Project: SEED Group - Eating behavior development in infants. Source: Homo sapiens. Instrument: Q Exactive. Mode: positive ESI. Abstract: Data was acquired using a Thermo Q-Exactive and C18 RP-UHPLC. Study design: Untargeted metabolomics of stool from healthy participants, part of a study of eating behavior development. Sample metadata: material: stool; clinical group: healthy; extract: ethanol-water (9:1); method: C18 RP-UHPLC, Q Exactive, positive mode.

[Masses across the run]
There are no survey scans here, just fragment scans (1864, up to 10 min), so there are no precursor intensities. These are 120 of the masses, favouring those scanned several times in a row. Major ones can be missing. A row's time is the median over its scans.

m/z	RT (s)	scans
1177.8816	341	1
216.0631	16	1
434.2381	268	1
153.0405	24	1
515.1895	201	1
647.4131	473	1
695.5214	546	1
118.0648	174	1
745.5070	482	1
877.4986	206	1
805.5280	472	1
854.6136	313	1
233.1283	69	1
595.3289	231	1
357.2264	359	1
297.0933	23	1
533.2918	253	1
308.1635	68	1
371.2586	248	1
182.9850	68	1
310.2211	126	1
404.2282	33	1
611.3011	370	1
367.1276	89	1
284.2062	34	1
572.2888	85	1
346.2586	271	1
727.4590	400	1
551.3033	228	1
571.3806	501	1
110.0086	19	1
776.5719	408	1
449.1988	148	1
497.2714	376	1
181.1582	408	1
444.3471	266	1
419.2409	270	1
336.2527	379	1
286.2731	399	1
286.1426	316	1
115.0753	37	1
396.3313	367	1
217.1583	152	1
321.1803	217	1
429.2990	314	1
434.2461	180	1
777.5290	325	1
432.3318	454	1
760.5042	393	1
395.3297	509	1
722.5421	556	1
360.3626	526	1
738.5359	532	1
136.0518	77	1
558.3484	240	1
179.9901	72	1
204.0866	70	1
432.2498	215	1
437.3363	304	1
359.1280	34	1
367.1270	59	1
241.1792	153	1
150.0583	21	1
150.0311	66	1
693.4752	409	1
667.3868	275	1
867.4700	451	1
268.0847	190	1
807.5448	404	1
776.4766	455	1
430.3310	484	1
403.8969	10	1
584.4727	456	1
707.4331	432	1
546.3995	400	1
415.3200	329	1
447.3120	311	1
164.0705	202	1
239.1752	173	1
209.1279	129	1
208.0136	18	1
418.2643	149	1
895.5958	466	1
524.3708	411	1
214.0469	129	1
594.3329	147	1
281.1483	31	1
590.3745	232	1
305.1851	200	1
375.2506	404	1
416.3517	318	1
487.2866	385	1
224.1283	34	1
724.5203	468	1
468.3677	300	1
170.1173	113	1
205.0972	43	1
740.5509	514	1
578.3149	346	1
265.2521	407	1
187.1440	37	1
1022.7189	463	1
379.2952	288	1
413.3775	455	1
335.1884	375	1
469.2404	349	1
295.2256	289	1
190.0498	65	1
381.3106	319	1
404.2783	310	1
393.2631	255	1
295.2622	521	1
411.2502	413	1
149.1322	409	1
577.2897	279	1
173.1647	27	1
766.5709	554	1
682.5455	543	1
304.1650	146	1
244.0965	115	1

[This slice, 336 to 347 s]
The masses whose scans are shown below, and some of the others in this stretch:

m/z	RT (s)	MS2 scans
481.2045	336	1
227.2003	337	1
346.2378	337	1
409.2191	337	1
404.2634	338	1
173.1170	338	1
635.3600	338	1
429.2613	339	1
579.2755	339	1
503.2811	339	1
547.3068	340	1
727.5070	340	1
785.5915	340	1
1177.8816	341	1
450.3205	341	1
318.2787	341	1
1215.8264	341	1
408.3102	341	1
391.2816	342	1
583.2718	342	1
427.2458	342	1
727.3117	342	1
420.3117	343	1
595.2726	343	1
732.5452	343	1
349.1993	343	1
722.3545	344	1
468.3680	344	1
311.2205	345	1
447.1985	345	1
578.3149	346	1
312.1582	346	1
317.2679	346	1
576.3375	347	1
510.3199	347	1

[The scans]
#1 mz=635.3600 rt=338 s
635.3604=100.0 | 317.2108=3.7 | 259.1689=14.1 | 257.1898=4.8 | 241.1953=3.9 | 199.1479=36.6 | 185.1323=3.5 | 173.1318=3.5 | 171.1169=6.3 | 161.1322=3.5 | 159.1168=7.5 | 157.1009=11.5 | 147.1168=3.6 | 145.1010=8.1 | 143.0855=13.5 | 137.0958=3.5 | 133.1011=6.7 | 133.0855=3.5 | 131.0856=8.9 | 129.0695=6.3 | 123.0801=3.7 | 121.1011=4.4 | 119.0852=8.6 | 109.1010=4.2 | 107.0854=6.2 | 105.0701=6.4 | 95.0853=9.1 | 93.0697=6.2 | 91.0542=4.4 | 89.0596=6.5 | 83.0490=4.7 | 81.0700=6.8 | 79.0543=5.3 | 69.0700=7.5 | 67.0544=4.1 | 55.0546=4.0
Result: Likely formula C29H56O13 ([M+Na]+, ion C29H56NaO13+). This ion alone may not settle the call. Estimated probability 0.85.

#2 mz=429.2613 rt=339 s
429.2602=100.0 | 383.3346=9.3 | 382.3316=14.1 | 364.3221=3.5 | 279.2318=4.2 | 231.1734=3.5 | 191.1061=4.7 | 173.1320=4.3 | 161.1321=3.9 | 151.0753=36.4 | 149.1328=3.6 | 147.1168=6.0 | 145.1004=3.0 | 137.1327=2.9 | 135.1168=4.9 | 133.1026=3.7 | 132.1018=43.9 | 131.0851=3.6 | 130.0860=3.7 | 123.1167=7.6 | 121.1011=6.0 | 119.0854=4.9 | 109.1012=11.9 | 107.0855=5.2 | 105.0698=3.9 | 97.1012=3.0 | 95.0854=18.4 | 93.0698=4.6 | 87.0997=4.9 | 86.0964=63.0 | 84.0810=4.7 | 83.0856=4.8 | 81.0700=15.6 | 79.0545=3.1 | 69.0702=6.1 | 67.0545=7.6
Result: Low-mass fragments fit 132.1018 C6H14NO2+, 109.1012 C8H13+, 95.0854 C7H11+, 86.0964 C5H12N+, 81.0700 C6H9+.

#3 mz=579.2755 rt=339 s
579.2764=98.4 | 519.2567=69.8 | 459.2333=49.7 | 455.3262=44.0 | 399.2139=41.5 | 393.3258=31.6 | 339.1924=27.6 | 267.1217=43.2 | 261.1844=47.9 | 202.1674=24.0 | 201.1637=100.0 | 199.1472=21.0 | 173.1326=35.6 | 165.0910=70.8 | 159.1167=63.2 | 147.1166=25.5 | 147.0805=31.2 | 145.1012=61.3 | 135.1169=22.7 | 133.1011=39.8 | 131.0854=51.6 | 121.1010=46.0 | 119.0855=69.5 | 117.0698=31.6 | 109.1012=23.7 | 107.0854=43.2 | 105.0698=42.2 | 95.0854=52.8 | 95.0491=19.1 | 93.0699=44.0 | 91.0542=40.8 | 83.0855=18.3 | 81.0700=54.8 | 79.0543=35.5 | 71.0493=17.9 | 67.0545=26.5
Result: Neutral losses: C2H4O2 to 519.2567, C6H12O6 to 399.2139. Assigned ions: 201.1637 C15H21+, 165.0910 C10H13O2+, 159.1167 C12H15+, 119.0855 C9H11+. Ion formula probably C28H44NaO11+. Estimated probability 0.59.

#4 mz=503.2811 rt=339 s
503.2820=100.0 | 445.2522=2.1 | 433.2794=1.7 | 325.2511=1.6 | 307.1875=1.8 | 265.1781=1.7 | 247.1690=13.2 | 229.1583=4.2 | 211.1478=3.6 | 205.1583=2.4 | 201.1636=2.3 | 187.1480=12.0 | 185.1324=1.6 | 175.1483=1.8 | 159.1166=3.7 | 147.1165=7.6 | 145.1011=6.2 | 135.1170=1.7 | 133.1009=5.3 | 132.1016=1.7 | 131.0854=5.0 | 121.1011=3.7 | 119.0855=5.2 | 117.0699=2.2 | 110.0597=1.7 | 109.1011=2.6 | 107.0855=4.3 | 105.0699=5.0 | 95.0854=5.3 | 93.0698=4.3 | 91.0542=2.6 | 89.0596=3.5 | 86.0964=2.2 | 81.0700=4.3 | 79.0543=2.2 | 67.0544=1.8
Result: Low-mass fragments fit 147.1165 C11H15+, 145.1011 C11H13+, 133.1009 C10H13+, 119.0855 C9H11+, 95.0854 C7H11+. Ranked ion formulas (unconfirmed): C20H43N2O12+ 0.11.

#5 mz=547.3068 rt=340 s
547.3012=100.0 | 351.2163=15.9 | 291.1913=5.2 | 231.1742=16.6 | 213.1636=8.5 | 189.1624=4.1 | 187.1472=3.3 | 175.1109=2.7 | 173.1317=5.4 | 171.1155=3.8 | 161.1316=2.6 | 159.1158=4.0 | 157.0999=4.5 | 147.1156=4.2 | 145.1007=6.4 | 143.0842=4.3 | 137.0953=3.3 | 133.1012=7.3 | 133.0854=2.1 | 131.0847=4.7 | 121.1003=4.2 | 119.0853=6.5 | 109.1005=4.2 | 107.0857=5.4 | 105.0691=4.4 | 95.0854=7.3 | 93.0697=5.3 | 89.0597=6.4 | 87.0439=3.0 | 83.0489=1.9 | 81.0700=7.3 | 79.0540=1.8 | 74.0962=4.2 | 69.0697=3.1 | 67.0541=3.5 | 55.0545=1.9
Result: Low-mass fragments fit 133.1012 C10H13+, 119.0853 C9H11+, 95.0854 C7H11+, 89.0597 C4H9O2+, 81.0700 C6H9+.

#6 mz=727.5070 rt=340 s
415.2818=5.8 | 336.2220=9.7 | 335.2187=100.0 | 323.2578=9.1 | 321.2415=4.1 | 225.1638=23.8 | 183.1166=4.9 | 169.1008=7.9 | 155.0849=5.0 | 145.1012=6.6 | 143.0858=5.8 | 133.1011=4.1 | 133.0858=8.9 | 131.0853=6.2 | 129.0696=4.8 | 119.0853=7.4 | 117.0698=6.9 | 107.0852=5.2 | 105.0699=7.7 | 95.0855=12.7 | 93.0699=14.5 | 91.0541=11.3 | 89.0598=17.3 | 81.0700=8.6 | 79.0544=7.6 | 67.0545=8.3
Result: Low-mass fragments fit 95.0855 C7H11+, 93.0699 C7H9+, 91.0541 C7H7+, 89.0598 C4H9O2+, 81.0700 C6H9+. Ranked ion formulas (unconfirmed): C39H71N2O10+ 0.09.

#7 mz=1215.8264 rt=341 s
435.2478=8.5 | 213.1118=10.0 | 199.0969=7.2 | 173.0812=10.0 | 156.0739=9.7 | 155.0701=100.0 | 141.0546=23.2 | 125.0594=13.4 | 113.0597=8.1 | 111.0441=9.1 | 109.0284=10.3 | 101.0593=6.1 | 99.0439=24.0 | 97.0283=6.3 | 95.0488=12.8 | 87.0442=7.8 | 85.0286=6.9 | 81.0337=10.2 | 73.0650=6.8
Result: Low-mass fragments fit 141.0546 C7H9O3+, 113.0597 C6H9O2+, 111.0441 C6H7O2+, 109.0284 C6H5O2+, 81.0337 C5H5O+.

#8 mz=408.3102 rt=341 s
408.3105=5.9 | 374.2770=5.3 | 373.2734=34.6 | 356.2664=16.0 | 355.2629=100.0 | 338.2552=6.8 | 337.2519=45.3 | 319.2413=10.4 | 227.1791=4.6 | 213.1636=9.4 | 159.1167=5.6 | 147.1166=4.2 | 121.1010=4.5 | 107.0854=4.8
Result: Neutral losses: H2O + NH3 to 373.2734. Fragments: 373.2734 C24H37O3+, 355.2629 C24H35O2+, 337.2519 C24H33O+. [M+NH4]+ of C24H38O4; a weak lead is 7alpha-hydroxy-3-oxo-5beta-cholan-24-oate, CC(CCC(=O)O)C1CCC2C3C(O)CC4CC(=O)CCC4(C)C3CCC12C or something close to it. Estimated probability 0.68. Class: Steroids and steroid derivatives.

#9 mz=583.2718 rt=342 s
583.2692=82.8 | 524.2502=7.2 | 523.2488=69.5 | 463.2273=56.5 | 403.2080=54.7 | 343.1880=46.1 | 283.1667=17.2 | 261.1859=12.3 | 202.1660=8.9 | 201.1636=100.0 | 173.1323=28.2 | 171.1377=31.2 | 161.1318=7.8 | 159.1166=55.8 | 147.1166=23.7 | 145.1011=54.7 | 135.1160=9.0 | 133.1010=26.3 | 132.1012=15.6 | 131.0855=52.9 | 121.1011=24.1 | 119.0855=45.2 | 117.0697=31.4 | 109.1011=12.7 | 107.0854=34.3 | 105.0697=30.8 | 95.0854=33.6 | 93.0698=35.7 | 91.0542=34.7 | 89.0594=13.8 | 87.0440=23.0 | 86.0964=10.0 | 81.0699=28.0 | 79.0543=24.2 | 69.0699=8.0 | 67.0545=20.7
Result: Neutral losses: C6H12O6 to 403.2080. Likely formula C27H44O12 ([M+Na]+, ion C27H44NaO12+). This ion alone may not settle the call. Estimated probability 0.78.

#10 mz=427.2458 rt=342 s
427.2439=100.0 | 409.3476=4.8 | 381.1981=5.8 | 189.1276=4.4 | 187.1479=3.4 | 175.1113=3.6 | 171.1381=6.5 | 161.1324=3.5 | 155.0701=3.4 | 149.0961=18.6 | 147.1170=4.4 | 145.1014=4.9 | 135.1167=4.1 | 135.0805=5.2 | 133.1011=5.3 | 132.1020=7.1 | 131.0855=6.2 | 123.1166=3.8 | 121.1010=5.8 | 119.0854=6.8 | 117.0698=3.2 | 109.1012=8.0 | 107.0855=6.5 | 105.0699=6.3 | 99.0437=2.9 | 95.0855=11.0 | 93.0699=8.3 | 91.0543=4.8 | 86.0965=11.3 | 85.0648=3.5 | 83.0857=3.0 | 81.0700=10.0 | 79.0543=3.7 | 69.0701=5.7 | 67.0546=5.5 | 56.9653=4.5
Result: Low-mass fragments fit 149.0961 C10H13O+, 95.0855 C7H11+, 93.0699 C7H9+, 86.0965 C5H12N+, 81.0700 C6H9+.

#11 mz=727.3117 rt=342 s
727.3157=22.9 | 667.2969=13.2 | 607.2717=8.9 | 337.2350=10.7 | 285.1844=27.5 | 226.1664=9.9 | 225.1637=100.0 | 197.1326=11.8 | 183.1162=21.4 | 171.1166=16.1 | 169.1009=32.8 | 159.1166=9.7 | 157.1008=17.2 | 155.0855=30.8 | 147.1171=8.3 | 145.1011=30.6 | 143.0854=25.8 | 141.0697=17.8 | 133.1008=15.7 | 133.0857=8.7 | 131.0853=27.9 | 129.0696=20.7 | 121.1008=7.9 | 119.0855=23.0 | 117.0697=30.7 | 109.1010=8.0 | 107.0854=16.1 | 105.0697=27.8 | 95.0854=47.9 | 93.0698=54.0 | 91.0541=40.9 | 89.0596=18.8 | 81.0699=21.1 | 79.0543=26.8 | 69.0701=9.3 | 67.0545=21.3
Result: Ranked ion formulas (unconfirmed): C30H51N2O18+ 0.74; C42H47O11+ 0.21. Under C30H51N2O18+: peaks explained: 225.1637 C17H21+, 95.0854 C7H11+, 93.0698 C7H9+.

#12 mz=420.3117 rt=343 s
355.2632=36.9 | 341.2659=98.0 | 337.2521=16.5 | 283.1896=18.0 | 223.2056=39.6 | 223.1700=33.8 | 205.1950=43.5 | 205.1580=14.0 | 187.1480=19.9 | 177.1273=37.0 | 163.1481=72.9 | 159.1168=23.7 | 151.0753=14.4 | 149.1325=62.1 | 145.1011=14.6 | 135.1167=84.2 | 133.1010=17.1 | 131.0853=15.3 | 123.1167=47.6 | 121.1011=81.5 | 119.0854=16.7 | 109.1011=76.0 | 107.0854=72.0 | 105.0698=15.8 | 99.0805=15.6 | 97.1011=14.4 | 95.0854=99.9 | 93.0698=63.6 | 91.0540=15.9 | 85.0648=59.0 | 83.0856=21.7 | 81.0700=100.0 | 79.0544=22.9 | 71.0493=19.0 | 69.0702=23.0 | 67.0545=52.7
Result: Low-mass fragments fit 135.1167 C10H15+, 121.1011 C9H13+, 109.1011 C8H13+, 95.0854 C7H11+, 81.0700 C6H9+.

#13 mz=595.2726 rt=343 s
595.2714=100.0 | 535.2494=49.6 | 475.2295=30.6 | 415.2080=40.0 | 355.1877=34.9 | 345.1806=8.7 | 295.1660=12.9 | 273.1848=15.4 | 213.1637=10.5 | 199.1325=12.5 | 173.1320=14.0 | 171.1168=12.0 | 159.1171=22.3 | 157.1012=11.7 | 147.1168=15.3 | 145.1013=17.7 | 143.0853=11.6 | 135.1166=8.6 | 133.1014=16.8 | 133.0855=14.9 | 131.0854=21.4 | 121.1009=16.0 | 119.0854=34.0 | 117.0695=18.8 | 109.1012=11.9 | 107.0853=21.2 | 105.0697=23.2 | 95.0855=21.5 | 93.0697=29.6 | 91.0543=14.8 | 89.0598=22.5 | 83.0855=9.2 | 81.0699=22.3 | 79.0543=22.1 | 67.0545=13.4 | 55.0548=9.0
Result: Neutral losses: C6H12O6 to 415.2080. Ion formula probably C28H44NaO12+. This ion alone may not settle the call. Estimated probability 0.60.

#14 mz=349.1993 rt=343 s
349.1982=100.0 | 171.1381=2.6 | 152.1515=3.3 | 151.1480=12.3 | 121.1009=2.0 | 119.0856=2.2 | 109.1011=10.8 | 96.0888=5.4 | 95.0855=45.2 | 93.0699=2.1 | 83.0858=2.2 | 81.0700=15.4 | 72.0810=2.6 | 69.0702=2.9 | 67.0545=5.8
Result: Low-mass fragments fit 151.1480 C11H19+, 109.1011 C8H13+, 95.0855 C7H11+, 81.0700 C6H9+, 67.0545 C5H7+. Ranked ion formulas (unconfirmed): C20H29O5+ 0.32.

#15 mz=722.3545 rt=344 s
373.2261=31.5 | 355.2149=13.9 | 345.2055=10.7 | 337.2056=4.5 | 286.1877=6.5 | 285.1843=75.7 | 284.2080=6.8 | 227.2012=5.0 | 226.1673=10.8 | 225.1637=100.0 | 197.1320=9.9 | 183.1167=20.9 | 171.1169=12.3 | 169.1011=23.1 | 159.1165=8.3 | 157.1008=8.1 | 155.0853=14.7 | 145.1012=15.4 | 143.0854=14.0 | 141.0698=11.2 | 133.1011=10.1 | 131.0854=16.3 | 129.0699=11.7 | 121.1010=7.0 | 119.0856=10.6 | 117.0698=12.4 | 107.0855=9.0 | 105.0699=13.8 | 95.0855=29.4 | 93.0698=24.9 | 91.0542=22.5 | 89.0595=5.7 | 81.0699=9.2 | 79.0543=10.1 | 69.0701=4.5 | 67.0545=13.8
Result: Low-mass fragments fit 169.1011 C13H13+, 131.0854 C10H11+, 95.0855 C7H11+, 93.0698 C7H9+, 91.0542 C7H7+. Ranked ion formulas (unconfirmed): C33H56NO16+ 0.12.

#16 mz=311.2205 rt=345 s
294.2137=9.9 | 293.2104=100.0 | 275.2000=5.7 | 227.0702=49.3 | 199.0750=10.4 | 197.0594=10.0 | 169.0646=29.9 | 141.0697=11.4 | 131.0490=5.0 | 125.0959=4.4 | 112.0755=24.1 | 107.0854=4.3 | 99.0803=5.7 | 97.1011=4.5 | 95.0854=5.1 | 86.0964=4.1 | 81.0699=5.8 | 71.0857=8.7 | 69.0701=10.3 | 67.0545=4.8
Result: Neutral losses: H2O to 293.2104. Ion formula probably C18H31O4+.

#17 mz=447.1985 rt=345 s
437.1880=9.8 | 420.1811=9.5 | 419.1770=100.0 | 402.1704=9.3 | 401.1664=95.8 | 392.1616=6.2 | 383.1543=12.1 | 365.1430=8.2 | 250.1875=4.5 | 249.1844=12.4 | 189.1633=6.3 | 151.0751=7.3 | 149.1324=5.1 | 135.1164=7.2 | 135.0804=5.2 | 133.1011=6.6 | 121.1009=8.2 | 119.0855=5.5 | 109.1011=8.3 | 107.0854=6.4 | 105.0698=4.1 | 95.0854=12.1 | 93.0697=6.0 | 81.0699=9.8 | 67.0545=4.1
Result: Low-mass fragments fit 135.1164 C10H15+, 121.1009 C9H13+, 109.1011 C8H13+, 95.0854 C7H11+, 81.0699 C6H9+.

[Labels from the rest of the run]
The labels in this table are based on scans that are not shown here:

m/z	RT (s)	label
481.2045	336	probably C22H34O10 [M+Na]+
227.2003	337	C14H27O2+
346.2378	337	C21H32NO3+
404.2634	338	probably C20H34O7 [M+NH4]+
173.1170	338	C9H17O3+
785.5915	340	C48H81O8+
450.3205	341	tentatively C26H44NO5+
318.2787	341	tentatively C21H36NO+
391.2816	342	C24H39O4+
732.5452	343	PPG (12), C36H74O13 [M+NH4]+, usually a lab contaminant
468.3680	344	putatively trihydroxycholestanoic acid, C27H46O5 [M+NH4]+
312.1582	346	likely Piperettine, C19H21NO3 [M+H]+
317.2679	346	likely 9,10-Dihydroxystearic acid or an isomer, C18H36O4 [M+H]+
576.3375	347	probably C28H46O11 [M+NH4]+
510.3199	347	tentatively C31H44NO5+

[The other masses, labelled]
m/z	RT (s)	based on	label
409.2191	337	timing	probably [M+Na]+ of the molecule that gives 404.2634 (C20H34O7)
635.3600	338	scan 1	probably C29H56O13 [M+Na]+
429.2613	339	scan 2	unassigned
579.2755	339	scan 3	tentatively C28H44NaO11+
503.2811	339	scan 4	unassigned
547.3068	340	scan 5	unassigned
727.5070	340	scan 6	unassigned
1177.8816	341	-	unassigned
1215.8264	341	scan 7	unassigned
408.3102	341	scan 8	tentatively 7alpha-hydroxy-3-oxo-5beta-cholan-24-oate or an isomer, C24H38O4 [M+NH4]+
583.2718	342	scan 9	probably C27H44O12 [M+Na]+
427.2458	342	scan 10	unassigned
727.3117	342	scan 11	unassigned
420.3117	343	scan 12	unassigned
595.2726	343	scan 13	tentatively C28H44NaO12+
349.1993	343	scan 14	unassigned
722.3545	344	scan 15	unassigned
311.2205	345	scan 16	tentatively C18H31O4+
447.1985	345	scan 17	unassigned
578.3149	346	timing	probably [M+NH4]+ of the molecule that gives 583.2718 (C27H44O12)

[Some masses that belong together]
- At 338 s, 2 masses probably come from one molecule, C20H34O7: 404.2634 [M+NH4]+ and 409.2191 [M+Na]+.
- At 342 s, 2 masses probably come from one molecule, C27H44O12: 583.2718 [M+Na]+ and 578.3149 [M+NH4]+.